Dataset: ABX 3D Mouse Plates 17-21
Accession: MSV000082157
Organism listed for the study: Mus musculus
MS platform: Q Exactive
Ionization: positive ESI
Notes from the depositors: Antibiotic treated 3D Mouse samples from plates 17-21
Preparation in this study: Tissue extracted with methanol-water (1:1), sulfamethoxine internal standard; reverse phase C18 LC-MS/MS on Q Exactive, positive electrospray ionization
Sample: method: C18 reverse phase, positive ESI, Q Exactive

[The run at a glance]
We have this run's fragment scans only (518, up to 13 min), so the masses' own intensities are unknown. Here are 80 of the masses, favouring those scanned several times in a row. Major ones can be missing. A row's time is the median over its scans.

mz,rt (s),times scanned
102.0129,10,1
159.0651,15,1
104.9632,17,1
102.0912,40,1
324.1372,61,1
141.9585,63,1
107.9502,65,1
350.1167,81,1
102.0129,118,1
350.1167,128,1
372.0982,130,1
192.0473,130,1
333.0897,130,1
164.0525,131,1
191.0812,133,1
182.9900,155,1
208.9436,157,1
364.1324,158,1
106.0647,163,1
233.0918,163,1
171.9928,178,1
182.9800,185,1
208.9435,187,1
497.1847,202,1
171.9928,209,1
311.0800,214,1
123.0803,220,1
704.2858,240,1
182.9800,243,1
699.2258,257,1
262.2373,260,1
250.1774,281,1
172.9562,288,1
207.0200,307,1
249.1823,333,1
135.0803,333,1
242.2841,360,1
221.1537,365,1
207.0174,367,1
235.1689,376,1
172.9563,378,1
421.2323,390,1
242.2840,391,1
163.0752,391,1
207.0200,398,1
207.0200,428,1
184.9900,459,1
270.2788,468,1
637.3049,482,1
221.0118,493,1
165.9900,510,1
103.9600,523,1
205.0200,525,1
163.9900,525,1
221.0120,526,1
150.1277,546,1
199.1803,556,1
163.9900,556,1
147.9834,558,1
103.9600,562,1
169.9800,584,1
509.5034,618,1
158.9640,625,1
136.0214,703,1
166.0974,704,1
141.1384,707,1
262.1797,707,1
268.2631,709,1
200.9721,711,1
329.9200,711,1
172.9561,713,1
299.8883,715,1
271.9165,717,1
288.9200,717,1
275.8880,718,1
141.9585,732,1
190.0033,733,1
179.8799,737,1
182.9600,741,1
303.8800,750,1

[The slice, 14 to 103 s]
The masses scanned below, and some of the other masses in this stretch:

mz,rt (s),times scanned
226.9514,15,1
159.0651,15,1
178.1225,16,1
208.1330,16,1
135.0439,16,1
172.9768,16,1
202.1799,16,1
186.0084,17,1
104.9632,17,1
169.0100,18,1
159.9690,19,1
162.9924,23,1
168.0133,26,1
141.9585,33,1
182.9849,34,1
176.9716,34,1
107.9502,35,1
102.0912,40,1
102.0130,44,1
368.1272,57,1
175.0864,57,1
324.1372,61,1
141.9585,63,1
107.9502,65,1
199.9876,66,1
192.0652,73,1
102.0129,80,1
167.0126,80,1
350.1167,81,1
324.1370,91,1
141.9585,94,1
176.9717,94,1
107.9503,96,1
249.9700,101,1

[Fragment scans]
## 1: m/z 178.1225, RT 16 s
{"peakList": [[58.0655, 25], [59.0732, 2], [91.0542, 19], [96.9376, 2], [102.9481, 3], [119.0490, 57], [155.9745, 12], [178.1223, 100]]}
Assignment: Ion formula C11H16NO+; adduct and structure open. (p = 1.00).
Candidates for C11H16NO [M]+, with the chance of each:
  (3-formylphenyl)methyl-trimethylazanium, C[N+](C)(C)Cc1cccc(C=O)c1 18%
  (2-formylphenyl)methyl-trimethylazanium, C[N+](C)(C)Cc1ccccc1C=O 18%
  trimethyl(phenacyl)azanium, C[N+](C)(C)CC(=O)c1ccccc1 16%
  (4-formylphenyl)methyl-trimethylazanium, C[N+](C)(C)Cc1ccc(C=O)cc1 4%
  none of these 44%
Peak assignments:
  58.0655 = C3H8N+
  91.0542 = C7H7+
  119.0490 = C8H7O+
  178.1223 = C11H16NO+ (precursor)

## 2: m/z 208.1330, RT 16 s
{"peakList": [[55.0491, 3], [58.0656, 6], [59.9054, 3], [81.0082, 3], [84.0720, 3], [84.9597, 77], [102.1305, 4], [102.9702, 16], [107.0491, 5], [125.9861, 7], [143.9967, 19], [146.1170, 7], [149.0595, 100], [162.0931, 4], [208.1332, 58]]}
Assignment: Ion formula C12H18NO2+; adduct and structure open.

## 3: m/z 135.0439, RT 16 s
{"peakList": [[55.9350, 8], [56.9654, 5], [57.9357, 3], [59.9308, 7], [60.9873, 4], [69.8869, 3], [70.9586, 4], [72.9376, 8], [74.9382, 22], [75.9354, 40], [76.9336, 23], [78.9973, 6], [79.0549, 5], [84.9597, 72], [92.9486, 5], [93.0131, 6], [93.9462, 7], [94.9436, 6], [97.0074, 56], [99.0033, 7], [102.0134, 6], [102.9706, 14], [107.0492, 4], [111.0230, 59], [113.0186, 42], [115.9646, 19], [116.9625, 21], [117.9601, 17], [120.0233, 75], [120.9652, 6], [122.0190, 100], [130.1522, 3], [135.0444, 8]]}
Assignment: Best ion formula, uncertain: C8H7O2+. The call may need more than this one scan. Some main peaks are unassigned, so the spectrum may be mixed.

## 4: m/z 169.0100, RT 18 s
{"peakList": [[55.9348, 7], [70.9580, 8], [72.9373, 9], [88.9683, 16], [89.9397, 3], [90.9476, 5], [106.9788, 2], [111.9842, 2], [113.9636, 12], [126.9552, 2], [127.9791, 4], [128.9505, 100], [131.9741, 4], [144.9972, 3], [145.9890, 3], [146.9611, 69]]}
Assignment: Reads as inorganic or metal-containing ion. (p = 0.80)

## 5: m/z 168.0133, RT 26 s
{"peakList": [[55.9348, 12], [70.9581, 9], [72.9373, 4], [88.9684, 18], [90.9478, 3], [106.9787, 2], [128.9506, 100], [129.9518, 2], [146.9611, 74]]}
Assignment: Reads as inorganic or metal-containing ion. (p = 0.80)

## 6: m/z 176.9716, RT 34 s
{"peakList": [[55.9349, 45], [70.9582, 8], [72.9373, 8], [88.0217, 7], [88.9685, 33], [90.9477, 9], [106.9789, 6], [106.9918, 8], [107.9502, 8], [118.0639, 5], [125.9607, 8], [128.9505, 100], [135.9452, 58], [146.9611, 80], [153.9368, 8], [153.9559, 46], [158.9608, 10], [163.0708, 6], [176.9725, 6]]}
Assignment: Reads as inorganic or metal-containing ion. (p = 0.80)

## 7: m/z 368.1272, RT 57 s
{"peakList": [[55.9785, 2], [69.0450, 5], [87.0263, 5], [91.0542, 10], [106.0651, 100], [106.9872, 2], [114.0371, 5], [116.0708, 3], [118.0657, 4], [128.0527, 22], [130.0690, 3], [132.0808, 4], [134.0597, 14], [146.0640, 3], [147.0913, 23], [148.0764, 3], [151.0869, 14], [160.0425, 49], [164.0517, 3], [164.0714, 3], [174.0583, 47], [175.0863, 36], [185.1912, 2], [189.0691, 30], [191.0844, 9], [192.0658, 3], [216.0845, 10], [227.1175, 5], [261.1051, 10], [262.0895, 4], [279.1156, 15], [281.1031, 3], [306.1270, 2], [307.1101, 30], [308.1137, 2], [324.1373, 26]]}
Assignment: Tentatively CC1(C)SC(C(NC(=O)C(N)c2ccccc2)C(=O)O)NC1C(=O)O or a related isomer (C16H21N3O5S, [M+H]+). (p = 0.51). Class: Carboxylic acids and derivatives.
Candidates for C16H21N3O5S [M+H]+, with the chance of each:
  CC1(C)SC(C(NC(=O)C(N)c2ccccc2)C(=O)O)NC1C(=O)O 48%
  none of these 52%
Peak assignments:
  69.0450 = C3H5N2+
  87.0263 = C4H7S+
  91.0542 = C7H7+
  106.0651 = C7H8N+
  114.0371 = C5H8NS+
  128.0527 = C6H10NS+
  134.0597 = C8H8NO+
  147.0913 = C9H11N2+
  151.0869 = C8H11N2O+
  160.0425 = C6H10NO2S+
  174.0583 = C7H12NO2S+
  175.0863 = C10H11N2O+
  191.0844 = C7H15N2O2S+
  216.0845 = C13H14NS+
  227.1175 = C14H15N2O+
  261.1051 = C14H17N2OS+
  279.1156 = C14H19N2O2S+
  307.1101 = C15H19N2O3S+
  324.1373 = C15H22N3O3S+

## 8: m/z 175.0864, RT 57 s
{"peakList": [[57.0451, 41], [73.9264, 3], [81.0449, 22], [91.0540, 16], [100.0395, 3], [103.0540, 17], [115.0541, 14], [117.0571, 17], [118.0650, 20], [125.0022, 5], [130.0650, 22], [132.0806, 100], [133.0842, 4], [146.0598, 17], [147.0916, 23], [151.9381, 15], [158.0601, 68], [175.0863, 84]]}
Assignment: Ion formula C10H11N2O+; adduct and structure open. (p = 0.99).
Peak assignments:
  57.0451 = C2H5N2+
  81.0449 = C4H5N2+
  91.0540 = C7H7+
  103.0540 = C8H7+
  115.0541 = C9H7+
  117.0571 = C8H7N+•
  118.0650 = C8H8N+
  130.0650 = C9H8N+
  132.0806 = C9H10N+
  146.0598 = C9H8NO+
  147.0916 = C9H11N2+
  158.0601 = C10H8NO+
  175.0863 = C10H11N2O+ (precursor)

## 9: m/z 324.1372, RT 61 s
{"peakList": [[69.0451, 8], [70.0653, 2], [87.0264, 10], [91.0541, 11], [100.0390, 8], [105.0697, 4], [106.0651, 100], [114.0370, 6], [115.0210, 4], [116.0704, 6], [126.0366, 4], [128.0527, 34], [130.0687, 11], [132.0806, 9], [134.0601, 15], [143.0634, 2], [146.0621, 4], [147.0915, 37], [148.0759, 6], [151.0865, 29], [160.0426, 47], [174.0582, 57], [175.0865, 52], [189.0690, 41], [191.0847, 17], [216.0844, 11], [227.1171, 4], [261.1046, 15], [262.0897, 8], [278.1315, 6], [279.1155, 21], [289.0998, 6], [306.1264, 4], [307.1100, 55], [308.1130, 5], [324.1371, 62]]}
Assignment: Ion formula C15H22N3O3S+; adduct and structure open. (p = 1.00). Class: Carboxylic acids and derivatives.
Peak assignments:
  69.0451 = C3H5N2+
  87.0264 = C4H7S+
  91.0541 = C7H7+
  100.0390 = C4H6NO2+
  105.0697 = C8H9+
  106.0651 = C7H8N+
  114.0370 = C5H8NS+
  116.0704 = C5H10NO2+
  128.0527 = C6H10NS+
  130.0687 = C6H12NS+
  132.0806 = C9H10N+
  134.0601 = C8H8NO+
  147.0915 = C9H11N2+
  148.0759 = C9H10NO+
  151.0865 = C8H11N2O+
  160.0426 = C6H10NO2S+
  174.0582 = C7H12NO2S+
  175.0865 = C10H11N2O+
  189.0690 = C7H13N2O2S+
  191.0847 = C7H15N2O2S+
  216.0844 = C13H14NS+
  261.1046 = C14H17N2OS+
  262.0897 = C14H16NO2S+
  278.1315 = C14H20N3OS+
  279.1155 = C14H19N2O2S+
  289.0998 = C15H17N2O2S+
  306.1264 = C15H20N3O2S+
  307.1100 = C15H19N2O3S+
  324.1371 = C15H22N3O3S+ (precursor)

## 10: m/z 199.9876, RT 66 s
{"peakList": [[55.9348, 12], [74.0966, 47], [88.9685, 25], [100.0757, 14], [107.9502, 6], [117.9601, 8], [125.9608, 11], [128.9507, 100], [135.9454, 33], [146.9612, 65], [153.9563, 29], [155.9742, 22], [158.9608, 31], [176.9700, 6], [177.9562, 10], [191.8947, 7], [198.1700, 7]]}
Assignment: Reads as inorganic or metal-containing ion. (p = 0.80)

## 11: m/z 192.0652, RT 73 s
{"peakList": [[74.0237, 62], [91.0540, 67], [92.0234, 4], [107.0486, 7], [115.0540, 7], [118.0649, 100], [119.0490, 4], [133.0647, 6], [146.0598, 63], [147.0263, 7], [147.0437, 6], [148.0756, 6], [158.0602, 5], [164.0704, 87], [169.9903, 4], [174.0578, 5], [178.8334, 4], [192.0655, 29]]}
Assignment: Ion formula C10H10NO3+; adduct and structure open. (p = 1.00).
Peak assignments:
  74.0237 = C2H4NO2+
  91.0540 = C7H7+
  107.0486 = C7H7O+
  115.0540 = C9H7+
  118.0649 = C8H8N+
  119.0490 = C8H7O+
  133.0647 = C9H9O+
  146.0598 = C9H8NO+
  147.0437 = C9H7O2+
  148.0756 = C9H10NO+
  164.0704 = C9H10NO2+
  192.0655 = C10H10NO3+ (precursor)

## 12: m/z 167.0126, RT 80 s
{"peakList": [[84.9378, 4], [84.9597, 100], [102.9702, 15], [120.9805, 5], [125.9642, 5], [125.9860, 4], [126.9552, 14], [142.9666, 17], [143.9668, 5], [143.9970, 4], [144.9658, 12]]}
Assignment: Reads as inorganic or metal-containing ion. (p = 0.80)

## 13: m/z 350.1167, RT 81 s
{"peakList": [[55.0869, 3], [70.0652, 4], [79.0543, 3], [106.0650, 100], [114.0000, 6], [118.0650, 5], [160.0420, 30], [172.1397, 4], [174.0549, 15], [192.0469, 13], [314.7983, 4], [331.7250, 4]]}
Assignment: [M+H]+ of Ampicillin (C16H19N3O4S); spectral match. CC1(C)SC2C(N=C(O)C(N)c3ccccc3)C(=O)N2C1C(=O)O. Belongs to Organoheterocyclic compounds / Lactams.
Peak assignments:
  70.0652 = C4H8N+
  79.0543 = C6H7+ from *c1ccccc1
  106.0650 = C7H8N+ from *C(N)c1ccccc1
  114.0000 = C4H4NOS+
  118.0650 = C8H8N+
  160.0420 = C6H10NO2S+
  174.0549 = C10H8NO2+
  192.0469 = C10H10NOS+

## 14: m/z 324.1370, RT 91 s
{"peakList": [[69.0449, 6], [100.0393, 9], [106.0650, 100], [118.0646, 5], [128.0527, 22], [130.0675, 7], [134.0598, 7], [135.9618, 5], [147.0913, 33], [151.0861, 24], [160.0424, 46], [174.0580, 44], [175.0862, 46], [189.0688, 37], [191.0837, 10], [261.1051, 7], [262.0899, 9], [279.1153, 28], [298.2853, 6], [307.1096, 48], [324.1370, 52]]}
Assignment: Tentatively CC1(C)SC(CNC(=O)C(N)c2ccccc2)NC1C(=O)O or a related isomer (C15H21N3O3S, [M+H]+). (p = 0.52). Class: Carboxylic acids and derivatives.
Candidates for C15H21N3O3S [M+H]+, with the chance of each:
  CC1(C)SC(CNC(=O)C(N)c2ccccc2)NC1C(=O)O 41%
  none of these 59%
Peak assignments:
  69.0449 = C3H5N2+
  100.0393 = C4H6NO2+
  106.0650 = C7H8N+
  118.0646 = C8H8N+
  128.0527 = C6H10NS+
  134.0598 = C8H8NO+
  147.0913 = C9H11N2+
  151.0861 = C8H11N2O+
  160.0424 = C6H10NO2S+
  174.0580 = C7H12NO2S+
  175.0862 = C10H11N2O+
  189.0688 = C7H13N2O2S+
  261.1051 = C14H17N2OS+
  262.0899 = C14H16NO2S+
  279.1153 = C14H19N2O2S+
  324.1370 = C15H22N3O3S+ (precursor)

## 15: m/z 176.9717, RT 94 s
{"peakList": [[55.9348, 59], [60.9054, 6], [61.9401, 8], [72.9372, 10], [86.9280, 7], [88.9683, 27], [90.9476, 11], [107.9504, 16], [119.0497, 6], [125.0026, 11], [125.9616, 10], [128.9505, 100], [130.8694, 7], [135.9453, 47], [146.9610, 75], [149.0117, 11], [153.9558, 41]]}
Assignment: Reads as inorganic or metal-containing ion. (p = 0.80)

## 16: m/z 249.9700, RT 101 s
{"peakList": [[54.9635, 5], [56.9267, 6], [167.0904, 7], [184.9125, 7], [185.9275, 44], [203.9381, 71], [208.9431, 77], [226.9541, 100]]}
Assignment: Reads as inorganic or metal-containing ion. (p = 0.80)

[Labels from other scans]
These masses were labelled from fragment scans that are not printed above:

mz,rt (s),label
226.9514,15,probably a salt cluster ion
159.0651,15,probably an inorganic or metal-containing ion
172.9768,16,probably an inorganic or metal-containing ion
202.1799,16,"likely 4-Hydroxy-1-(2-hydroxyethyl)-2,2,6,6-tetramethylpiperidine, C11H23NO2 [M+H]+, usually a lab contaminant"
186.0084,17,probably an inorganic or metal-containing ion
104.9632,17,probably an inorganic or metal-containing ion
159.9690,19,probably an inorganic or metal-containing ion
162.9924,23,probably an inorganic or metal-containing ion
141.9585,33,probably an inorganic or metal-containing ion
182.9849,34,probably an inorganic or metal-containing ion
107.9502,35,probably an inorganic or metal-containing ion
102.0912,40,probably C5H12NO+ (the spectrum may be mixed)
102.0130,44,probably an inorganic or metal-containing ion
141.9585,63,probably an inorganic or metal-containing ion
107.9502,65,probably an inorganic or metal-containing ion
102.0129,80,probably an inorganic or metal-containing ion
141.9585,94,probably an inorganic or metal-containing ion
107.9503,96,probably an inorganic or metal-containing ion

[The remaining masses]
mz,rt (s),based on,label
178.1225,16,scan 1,C11H16NO+
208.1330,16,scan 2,probably C12H18NO2+
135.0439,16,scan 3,tentatively C8H7O2+ (the spectrum may be mixed)
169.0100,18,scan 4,probably an inorganic or metal-containing ion
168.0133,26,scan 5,probably an inorganic or metal-containing ion
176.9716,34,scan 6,probably an inorganic or metal-containing ion
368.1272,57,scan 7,"tentatively CC1(C)SC(C(NC(=O)C(N)c2ccccc2)C(=O)O)NC1C(=O)O or an isomer, C16H21N3O5S [M+H]+"
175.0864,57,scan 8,C10H11N2O+
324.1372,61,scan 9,C15H22N3O3S+
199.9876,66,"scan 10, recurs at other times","probably an inorganic or metal-containing ion (perhaps background, or a peak's tail)"
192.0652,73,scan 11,C10H10NO3+
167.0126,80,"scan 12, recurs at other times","probably an inorganic or metal-containing ion (perhaps background, or a peak's tail)"
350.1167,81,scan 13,"putatively Ampicillin, C16H19N3O4S [M+H]+"
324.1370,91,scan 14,"tentatively CC1(C)SC(CNC(=O)C(N)c2ccccc2)NC1C(=O)O or an isomer, C15H21N3O3S [M+H]+"
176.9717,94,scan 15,probably an inorganic or metal-containing ion
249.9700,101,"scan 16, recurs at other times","probably an inorganic or metal-containing ion (perhaps background, or a peak's tail)"